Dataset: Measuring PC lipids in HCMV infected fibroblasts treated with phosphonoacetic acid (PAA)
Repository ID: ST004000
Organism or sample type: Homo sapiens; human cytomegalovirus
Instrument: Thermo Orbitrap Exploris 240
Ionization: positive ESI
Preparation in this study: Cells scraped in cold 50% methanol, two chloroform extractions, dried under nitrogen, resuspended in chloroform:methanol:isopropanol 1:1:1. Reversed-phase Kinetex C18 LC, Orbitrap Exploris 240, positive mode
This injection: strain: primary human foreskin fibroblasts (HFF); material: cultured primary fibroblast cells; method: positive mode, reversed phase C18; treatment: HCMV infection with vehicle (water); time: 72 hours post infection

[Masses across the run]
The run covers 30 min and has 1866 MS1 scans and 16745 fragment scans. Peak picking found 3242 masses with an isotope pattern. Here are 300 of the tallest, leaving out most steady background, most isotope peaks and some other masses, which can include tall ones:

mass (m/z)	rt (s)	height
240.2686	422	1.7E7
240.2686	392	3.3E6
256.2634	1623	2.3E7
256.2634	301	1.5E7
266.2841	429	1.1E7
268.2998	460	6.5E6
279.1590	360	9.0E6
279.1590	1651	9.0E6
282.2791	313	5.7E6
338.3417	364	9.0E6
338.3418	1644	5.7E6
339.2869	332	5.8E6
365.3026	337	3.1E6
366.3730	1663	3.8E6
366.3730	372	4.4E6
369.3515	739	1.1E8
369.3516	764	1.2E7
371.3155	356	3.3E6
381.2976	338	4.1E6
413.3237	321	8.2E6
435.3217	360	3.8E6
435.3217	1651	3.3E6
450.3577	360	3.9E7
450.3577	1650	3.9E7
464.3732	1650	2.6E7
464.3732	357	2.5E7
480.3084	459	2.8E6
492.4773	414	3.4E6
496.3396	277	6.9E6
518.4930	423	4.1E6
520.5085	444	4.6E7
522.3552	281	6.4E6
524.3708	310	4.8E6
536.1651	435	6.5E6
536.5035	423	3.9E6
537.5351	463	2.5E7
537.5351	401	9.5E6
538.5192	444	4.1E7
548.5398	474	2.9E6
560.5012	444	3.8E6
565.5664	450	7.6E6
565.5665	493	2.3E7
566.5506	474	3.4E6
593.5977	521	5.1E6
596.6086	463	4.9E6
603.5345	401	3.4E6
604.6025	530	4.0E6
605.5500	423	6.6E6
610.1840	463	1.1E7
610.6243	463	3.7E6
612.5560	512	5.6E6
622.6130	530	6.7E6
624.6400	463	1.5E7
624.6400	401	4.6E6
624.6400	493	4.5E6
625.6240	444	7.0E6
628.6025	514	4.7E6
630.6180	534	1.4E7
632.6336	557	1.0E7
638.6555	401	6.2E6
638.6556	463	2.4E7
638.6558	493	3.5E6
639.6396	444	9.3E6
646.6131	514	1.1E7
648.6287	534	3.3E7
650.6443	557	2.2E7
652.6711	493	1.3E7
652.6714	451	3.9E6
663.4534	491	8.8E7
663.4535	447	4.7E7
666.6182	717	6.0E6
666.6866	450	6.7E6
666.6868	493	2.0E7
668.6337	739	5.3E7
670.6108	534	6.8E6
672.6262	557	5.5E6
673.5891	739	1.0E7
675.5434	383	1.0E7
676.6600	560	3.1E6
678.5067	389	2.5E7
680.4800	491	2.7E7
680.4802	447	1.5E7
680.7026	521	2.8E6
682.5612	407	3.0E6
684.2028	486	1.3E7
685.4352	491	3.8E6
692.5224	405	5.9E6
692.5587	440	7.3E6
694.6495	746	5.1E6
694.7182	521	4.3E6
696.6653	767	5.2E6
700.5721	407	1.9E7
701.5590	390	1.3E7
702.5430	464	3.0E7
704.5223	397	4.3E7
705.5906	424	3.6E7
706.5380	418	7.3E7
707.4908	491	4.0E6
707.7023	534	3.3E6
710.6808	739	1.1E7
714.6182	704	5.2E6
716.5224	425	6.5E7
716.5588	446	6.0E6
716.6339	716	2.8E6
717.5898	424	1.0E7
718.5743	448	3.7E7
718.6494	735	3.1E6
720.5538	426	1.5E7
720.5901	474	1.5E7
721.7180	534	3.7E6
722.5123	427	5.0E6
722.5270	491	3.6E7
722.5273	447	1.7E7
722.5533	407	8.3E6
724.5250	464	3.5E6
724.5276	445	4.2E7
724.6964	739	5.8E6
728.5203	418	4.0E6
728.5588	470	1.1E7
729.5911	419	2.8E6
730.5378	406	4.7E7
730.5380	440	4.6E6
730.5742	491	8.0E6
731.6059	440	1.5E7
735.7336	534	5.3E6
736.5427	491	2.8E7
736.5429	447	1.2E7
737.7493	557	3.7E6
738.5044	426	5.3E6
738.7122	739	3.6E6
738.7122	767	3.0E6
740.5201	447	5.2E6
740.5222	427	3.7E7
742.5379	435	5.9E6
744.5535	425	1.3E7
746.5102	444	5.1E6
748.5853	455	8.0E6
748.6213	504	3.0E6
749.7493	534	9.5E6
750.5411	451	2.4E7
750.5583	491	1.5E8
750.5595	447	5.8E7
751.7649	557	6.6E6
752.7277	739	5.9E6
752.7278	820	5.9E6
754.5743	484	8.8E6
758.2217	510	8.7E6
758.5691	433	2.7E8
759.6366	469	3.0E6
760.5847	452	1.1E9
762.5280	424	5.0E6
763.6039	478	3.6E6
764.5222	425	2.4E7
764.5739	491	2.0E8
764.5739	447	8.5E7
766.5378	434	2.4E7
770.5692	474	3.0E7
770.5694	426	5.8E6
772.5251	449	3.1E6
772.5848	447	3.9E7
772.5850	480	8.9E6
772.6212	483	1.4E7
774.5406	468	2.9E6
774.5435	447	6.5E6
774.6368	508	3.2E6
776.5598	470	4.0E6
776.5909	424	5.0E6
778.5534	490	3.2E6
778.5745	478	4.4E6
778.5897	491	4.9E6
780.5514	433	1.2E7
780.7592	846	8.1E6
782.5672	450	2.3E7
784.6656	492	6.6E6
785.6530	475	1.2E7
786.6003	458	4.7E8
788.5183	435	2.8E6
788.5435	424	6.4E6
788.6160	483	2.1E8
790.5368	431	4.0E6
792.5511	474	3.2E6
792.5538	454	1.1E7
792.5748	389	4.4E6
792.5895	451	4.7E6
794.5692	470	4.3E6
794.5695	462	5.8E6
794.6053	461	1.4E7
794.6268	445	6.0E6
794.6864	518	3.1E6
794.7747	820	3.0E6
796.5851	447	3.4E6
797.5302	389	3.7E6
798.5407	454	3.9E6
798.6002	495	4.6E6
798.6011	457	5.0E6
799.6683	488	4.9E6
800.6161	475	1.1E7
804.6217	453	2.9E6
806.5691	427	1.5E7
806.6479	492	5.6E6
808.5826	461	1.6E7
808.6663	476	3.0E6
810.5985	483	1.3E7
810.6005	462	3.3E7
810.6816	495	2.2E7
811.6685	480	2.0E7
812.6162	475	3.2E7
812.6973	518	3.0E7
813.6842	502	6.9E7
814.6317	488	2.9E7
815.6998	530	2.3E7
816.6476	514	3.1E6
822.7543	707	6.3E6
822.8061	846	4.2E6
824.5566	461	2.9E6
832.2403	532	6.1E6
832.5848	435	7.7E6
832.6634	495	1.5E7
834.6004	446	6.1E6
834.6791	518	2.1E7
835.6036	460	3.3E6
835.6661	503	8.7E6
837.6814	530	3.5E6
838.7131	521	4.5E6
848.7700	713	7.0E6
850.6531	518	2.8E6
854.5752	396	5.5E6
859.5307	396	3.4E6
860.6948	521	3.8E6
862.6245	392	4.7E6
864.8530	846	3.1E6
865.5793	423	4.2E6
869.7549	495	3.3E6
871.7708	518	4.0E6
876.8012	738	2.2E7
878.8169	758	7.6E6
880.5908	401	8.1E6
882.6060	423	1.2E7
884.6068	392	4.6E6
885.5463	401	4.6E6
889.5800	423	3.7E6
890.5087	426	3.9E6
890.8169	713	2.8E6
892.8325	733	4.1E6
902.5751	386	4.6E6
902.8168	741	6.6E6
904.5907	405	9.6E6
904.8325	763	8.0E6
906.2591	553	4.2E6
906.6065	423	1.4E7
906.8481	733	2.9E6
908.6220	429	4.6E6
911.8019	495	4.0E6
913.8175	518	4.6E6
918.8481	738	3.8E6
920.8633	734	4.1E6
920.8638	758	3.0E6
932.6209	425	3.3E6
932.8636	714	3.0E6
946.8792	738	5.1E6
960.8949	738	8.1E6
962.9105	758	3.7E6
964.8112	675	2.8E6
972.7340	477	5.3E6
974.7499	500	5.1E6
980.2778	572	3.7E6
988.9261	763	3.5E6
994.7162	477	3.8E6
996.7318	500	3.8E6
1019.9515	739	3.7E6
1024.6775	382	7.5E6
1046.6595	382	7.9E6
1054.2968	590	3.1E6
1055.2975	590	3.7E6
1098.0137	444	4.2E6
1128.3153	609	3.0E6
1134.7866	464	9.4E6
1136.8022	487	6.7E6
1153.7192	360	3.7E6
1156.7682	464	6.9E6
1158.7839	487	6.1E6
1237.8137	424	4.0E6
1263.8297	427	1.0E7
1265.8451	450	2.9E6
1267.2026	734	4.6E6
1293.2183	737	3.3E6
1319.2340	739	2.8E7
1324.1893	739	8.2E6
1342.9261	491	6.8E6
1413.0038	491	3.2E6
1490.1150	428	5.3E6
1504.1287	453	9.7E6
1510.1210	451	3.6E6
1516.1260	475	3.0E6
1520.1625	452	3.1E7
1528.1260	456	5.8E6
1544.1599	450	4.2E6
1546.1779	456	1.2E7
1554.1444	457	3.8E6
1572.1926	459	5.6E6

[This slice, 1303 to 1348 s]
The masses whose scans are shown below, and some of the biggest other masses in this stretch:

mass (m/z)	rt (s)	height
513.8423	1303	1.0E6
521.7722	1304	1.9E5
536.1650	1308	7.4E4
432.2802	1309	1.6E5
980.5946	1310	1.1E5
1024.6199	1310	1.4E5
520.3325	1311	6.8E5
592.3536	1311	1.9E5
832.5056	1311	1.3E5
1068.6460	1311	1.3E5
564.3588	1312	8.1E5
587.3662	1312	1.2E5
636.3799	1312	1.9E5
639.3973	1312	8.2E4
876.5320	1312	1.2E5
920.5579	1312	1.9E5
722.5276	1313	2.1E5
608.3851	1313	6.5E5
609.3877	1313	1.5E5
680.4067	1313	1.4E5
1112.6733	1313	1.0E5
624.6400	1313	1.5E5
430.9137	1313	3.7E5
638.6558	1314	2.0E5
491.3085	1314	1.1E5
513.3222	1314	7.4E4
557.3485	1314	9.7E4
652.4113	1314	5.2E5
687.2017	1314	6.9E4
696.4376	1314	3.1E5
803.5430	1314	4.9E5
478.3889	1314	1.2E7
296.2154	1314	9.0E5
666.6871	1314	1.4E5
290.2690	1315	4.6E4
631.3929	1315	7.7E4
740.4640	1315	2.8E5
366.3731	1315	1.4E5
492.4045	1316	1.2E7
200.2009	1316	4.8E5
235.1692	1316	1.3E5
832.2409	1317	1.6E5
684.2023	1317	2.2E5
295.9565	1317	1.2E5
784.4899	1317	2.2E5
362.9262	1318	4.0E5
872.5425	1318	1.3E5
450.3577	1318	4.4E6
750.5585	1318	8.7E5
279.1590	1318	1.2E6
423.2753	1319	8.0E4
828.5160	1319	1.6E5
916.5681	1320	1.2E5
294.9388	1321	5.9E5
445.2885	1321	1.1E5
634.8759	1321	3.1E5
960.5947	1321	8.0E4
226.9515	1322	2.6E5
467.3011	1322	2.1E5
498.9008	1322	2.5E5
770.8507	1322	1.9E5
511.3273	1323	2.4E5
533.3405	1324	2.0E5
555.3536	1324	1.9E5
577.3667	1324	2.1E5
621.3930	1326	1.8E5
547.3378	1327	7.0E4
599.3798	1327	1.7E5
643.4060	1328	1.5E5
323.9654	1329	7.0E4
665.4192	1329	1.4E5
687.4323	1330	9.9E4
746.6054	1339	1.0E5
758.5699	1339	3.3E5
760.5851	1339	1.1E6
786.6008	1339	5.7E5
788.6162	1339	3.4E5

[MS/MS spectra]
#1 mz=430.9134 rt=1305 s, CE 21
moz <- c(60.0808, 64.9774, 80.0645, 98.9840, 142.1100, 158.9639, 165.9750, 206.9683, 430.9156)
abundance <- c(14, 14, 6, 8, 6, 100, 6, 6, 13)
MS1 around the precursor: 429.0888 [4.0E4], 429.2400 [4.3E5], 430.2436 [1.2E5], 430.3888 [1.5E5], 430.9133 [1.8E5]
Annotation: Reads as salt cluster ion. A better scan would help confirm this. Confidence 0.78. The spectrum may be mixed.

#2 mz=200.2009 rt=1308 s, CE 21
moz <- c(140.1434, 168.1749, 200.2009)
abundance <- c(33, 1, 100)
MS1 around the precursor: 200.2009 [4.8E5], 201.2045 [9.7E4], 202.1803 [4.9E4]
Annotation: Likely formula C12H25NO ([M+H]+, ion C12H26NO+). Confidence 0.76.
Peaks:
  200.2009 C12H26NO+ precursor
  140.1434 C9H18N+

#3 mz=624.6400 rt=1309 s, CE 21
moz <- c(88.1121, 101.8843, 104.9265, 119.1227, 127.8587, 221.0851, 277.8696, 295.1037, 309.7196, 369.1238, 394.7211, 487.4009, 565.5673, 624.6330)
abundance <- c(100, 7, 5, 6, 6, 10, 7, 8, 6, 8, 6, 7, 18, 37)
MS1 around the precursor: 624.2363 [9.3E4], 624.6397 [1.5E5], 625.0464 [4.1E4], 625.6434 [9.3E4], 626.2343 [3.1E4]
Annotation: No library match. No confident formula. Precursor loses C3H9N to 565.5673.

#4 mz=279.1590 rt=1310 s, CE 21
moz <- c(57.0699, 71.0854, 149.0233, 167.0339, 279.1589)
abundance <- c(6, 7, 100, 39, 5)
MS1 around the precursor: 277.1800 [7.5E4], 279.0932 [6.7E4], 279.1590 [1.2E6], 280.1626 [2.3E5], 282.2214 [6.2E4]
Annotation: Tentatively MEHP, CCCCC(CC)COC(=O)c1ccccc1C(=O)O (C16H22O4, [M+H]+). Confidence 0.67.
Peaks:
  279.1589 C16H23O4+ precursor
  167.0339 C8H7O4+
  149.0233 C8H5O3+
  71.0854 C5H11+
  57.0699 C4H9+
Ranked candidates for C16H22O4 [M+H]+:
  MEHP, CCCCC(CC)COC(=O)c1ccccc1C(=O)O (67%)
  Octyl hydrogen phthalate, CCCCCCCCOC(=O)c1ccccc1C(=O)O (4%)
  something else (29%)

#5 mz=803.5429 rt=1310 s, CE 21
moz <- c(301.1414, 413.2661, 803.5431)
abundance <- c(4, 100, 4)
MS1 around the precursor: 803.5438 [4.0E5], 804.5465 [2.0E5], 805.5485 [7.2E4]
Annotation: Ion formula probably C48H76NaO8+. Confidence 0.74.
Peaks:
  803.5431 C48H76NaO8+ precursor
  413.2661 C24H38NaO4+
  301.1414 C16H22NaO4+

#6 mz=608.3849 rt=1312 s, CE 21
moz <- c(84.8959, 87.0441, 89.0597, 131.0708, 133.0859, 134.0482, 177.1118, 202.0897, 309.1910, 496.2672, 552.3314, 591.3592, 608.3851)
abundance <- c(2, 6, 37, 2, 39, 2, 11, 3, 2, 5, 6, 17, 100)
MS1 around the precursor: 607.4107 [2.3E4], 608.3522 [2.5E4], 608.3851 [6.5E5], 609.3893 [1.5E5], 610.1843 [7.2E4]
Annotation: Level 3: C26H54O14 | [M+NH4]+ | HO-PEG13-OH or isomer | OCCOCCOCCOCCOCCOCCOCCOCCOCCOCCOCCOCCOCCO.
Peaks:
  608.3851 C26H58NO14+ precursor
  309.1910 C14H29O7+
  177.1118 C8H17O4+
  133.0859 C6H13O3+
  89.0597 C4H9O2+
  87.0441 C4H7O2+

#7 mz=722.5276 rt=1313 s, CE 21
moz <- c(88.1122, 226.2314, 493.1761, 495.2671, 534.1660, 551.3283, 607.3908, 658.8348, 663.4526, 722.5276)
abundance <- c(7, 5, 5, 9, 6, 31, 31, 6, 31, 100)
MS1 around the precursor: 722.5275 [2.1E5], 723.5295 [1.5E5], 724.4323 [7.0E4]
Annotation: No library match. Candidate ion formulas, none certain: C45H73NO4P+, score 0.21. Precursor loses C3H9N to 663.4526.

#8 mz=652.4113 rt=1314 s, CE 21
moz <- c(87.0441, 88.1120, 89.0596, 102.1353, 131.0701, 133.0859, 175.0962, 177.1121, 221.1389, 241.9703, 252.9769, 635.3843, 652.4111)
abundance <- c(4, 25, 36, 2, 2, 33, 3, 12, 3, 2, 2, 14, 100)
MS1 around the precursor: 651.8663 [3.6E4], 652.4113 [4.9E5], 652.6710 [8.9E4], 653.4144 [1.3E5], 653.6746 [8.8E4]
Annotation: Composition C28H62NO15+; not identified further. Confidence 1.00. Likely class: Organooxygen compounds.
Peaks:
  652.4111 C28H62NO15+ precursor
  635.3843 C28H59O15+
  221.1389 C10H21O5+
  177.1121 C8H17O4+
  175.0962 C8H15O4+
  133.0859 C6H13O3+
  131.0701 C6H11O3+
  89.0596 C4H9O2+
  87.0441 C4H7O2+

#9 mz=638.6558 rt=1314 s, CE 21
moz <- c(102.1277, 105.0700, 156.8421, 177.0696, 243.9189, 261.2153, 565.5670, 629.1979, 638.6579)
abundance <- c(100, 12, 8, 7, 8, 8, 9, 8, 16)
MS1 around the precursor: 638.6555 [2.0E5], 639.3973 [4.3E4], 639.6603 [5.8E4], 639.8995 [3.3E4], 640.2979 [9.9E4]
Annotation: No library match. Candidate ion formulas, none certain: C40H84N3O2+, score 0.35.

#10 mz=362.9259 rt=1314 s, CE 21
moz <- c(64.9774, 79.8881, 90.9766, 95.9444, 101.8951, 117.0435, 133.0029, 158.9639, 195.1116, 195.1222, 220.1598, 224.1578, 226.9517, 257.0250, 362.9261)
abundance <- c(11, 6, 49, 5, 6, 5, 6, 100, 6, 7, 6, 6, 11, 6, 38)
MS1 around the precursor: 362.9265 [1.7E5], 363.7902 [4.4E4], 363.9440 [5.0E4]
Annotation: Reads as salt cluster ion. Confidence 0.96.

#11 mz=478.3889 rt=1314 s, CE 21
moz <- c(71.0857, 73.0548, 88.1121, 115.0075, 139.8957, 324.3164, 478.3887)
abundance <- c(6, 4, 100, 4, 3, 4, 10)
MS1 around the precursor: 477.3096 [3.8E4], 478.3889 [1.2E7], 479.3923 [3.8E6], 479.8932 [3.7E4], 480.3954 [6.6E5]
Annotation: Ion formula probably C29H52NO4+. Confidence 0.86.
Peaks:
  478.3887 C29H52NO4+ precursor
  88.1121 C5H14N+
  71.0857 C5H11+

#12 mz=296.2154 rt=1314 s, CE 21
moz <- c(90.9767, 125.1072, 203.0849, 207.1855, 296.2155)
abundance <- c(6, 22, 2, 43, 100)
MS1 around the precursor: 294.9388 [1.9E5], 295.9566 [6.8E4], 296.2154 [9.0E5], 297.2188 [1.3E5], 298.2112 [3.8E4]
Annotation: Formula C16H29N3S ([M+H]+), rings plus double bonds: 4. No structure assigned.
Peaks:
  296.2155 C16H30N3S+ precursor
  207.1855 C13H23N2+
  125.1072 C7H13N2+

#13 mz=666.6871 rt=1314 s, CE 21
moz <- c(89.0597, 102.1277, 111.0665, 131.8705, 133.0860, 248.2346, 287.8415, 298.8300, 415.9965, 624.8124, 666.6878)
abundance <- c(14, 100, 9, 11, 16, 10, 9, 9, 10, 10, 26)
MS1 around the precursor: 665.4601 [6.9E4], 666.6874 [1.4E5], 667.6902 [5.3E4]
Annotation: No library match. No confident formula.

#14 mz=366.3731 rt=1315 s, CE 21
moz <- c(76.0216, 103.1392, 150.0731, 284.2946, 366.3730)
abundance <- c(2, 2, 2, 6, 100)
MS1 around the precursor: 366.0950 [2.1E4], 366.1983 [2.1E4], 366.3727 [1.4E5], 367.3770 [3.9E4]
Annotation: Ion formula probably C24H48NO+. Confidence 0.79.
Peaks:
  366.3730 C24H48NO+ precursor
  284.2946 C18H38NO+
Ranked candidates for C24H47NO [M+H]+:
  N-cyclohexyloctadecanamide, CCCCCCCCCCCCCCCCCC(=O)NC1CCCCC1 (12%)
  something else (88%)

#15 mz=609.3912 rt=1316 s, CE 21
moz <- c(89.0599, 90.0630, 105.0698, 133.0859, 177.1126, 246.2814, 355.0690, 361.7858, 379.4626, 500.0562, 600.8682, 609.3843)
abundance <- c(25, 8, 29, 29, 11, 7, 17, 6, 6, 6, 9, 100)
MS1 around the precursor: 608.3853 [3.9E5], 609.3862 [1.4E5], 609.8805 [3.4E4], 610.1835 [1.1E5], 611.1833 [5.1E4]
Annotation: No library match. No confident formula.

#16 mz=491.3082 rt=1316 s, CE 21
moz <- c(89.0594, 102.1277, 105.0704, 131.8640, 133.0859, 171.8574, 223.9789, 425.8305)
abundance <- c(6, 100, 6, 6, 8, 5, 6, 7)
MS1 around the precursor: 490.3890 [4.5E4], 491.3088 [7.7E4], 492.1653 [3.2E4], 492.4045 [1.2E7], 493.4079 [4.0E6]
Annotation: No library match. No confident formula.

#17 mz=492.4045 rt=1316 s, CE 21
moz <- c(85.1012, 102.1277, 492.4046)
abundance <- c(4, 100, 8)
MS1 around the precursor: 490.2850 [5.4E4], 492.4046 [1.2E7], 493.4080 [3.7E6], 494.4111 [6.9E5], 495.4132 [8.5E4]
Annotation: Ion formula probably C30H54NO4+. Confidence 0.51.
Peaks:
  492.4046 C30H54NO4+ precursor
  102.1277 C6H16N+

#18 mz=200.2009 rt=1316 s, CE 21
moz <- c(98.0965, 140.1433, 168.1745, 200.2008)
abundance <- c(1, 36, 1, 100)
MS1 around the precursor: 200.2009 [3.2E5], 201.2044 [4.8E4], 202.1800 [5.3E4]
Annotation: Likely formula C12H25NO ([M+H]+, ion C12H26NO+). Confidence 0.76.
Peaks:
  200.2008 C12H26NO+ precursor
  140.1433 C9H18N+

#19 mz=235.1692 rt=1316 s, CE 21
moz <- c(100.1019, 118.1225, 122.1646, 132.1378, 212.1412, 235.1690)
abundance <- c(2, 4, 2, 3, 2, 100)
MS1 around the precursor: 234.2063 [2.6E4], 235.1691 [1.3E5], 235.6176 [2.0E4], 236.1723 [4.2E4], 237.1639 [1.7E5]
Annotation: Ion formula probably C15H23O2+.

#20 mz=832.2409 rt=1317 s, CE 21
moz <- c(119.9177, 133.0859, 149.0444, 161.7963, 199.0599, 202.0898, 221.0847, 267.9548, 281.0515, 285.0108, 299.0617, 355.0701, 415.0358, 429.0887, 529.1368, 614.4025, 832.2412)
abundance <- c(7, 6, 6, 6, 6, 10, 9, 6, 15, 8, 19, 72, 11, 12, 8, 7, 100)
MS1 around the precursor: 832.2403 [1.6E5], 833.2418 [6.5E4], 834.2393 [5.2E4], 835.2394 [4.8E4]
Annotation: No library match. No confident formula.

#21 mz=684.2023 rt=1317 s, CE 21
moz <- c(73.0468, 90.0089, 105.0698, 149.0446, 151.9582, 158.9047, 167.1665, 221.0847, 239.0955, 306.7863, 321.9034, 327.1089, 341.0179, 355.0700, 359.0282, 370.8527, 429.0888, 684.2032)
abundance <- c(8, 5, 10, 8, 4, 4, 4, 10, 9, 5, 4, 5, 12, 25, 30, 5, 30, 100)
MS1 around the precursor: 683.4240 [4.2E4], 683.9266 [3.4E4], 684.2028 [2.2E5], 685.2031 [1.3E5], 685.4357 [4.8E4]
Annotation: Reads as siloxane background ion. Confidence 0.95.

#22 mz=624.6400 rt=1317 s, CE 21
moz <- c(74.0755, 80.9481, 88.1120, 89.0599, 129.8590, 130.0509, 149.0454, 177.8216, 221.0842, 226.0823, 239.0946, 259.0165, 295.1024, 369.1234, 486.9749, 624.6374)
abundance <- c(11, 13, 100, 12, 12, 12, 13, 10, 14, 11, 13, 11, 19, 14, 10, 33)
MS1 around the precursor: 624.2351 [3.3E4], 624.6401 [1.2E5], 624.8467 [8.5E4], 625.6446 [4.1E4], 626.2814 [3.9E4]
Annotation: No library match. No confident formula.

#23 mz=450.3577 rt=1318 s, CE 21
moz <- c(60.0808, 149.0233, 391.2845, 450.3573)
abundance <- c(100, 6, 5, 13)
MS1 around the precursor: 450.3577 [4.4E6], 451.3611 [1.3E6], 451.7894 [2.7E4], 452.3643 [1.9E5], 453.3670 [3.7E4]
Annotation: Composition C27H48NO4+; not identified further. Confidence 0.97.
Peaks:
  450.3573 C27H48NO4+ precursor
  391.2845 C24H39O4+
  149.0233 C8H5O3+
  60.0808 C3H10N+

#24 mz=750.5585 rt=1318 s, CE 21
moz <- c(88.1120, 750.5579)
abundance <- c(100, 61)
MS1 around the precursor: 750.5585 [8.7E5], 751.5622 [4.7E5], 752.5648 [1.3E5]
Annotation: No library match. Candidate ion formulas, none certain: C47H77NO4P+, score 0.15.

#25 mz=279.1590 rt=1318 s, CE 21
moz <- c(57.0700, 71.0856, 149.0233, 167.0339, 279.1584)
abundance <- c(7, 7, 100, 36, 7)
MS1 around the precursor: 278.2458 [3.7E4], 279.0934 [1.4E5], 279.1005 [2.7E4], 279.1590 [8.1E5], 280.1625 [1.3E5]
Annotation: Tentatively MEHP, CCCCC(CC)COC(=O)c1ccccc1C(=O)O (C16H22O4, [M+H]+). Confidence 0.67.
Peaks:
  279.1584 C16H23O4+ precursor
  167.0339 C8H7O4+
  149.0233 C8H5O3+
  71.0856 C5H11+
  57.0700 C4H9+
Ranked candidates for C16H22O4 [M+H]+:
  MEHP, CCCCC(CC)COC(=O)c1ccccc1C(=O)O (67%)
  Octyl hydrogen phthalate, CCCCCCCCOC(=O)c1ccccc1C(=O)O (4%)
  something else (29%)

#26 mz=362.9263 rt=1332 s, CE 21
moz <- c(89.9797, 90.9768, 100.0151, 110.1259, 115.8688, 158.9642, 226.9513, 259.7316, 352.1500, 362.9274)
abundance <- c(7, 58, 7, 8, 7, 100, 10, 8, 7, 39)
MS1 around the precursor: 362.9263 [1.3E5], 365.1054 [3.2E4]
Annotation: Reads as salt cluster ion. Confidence 0.97.

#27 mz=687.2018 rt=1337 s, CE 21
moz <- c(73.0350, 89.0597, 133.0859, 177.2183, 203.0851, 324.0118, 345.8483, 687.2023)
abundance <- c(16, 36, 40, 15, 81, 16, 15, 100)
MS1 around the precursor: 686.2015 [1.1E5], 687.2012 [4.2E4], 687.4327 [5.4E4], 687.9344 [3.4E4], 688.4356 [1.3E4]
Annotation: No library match. No confident formula. The spectrum may be mixed.

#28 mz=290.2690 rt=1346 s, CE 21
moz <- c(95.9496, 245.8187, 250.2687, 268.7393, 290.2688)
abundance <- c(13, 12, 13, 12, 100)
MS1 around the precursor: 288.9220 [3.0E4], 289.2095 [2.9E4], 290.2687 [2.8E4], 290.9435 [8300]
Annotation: Ion formula probably C16H36NO3+.

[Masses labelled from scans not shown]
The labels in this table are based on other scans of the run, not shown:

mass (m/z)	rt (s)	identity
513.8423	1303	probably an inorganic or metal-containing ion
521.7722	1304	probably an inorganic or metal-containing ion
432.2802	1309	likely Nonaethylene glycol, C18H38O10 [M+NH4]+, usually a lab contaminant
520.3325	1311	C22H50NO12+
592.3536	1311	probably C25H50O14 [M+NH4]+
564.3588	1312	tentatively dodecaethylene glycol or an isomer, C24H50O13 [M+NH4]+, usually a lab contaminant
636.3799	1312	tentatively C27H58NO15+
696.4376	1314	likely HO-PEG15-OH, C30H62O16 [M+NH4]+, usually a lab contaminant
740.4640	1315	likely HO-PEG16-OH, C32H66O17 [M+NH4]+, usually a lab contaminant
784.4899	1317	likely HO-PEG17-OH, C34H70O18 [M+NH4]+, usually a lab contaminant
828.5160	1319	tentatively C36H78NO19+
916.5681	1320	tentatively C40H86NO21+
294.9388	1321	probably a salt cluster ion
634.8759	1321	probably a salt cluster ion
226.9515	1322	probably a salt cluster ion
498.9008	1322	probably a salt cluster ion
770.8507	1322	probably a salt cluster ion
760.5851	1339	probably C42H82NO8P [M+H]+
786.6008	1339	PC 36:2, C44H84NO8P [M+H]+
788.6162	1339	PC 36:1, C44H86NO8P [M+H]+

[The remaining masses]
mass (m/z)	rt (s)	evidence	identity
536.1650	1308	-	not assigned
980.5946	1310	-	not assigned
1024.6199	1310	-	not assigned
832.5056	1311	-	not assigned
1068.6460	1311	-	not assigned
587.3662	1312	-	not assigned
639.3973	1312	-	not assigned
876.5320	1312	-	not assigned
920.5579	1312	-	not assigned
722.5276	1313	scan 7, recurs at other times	not assigned (perhaps background, or a peak's tail)
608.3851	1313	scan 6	tentatively HO-PEG13-OH or an isomer, C26H54O14 [M+NH4]+, usually a lab contaminant
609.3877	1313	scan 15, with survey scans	probably an isotope peak of 608.3851
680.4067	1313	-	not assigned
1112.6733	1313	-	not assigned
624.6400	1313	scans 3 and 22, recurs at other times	not assigned (perhaps background, or a peak's tail)
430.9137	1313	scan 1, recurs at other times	probably a salt cluster ion (perhaps background, or a peak's tail)
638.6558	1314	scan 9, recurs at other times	not assigned (perhaps background, or a peak's tail)
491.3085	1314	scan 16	not assigned
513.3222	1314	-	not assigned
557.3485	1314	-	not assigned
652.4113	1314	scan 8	C28H62NO15+
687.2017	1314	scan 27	not assigned
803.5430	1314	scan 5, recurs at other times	tentatively C48H76NaO8+ (perhaps background, or a peak's tail)
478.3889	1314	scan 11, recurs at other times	tentatively C29H52NO4+ (perhaps background, or a peak's tail)
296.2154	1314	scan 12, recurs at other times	probably C16H29N3S [M+H]+ (perhaps background, or a peak's tail)
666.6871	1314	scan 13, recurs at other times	not assigned (perhaps background, or a peak's tail)
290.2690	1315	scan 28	tentatively C16H36NO3+
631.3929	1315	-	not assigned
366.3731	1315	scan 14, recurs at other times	tentatively C24H48NO+ (perhaps background, or a peak's tail)
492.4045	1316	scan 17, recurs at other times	tentatively C30H54NO4+ (perhaps background, or a peak's tail)
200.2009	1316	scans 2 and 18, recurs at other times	probably C12H25NO [M+H]+ (perhaps background, or a peak's tail)
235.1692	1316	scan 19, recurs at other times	tentatively C15H23O2+ (perhaps background, or a peak's tail)
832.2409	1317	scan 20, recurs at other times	not assigned (perhaps background, or a peak's tail)
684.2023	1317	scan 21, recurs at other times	probably a siloxane background ion (perhaps background, or a peak's tail)
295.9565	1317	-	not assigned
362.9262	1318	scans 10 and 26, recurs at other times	probably a salt cluster ion (perhaps background, or a peak's tail)
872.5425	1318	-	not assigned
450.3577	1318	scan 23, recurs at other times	C27H48NO4+ (perhaps background, or a peak's tail)
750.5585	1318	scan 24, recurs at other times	not assigned (perhaps background, or a peak's tail)
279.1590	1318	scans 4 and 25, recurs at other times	tentatively MEHP, C16H22O4 [M+H]+, usually a lab contaminant (perhaps background, or a peak's tail)
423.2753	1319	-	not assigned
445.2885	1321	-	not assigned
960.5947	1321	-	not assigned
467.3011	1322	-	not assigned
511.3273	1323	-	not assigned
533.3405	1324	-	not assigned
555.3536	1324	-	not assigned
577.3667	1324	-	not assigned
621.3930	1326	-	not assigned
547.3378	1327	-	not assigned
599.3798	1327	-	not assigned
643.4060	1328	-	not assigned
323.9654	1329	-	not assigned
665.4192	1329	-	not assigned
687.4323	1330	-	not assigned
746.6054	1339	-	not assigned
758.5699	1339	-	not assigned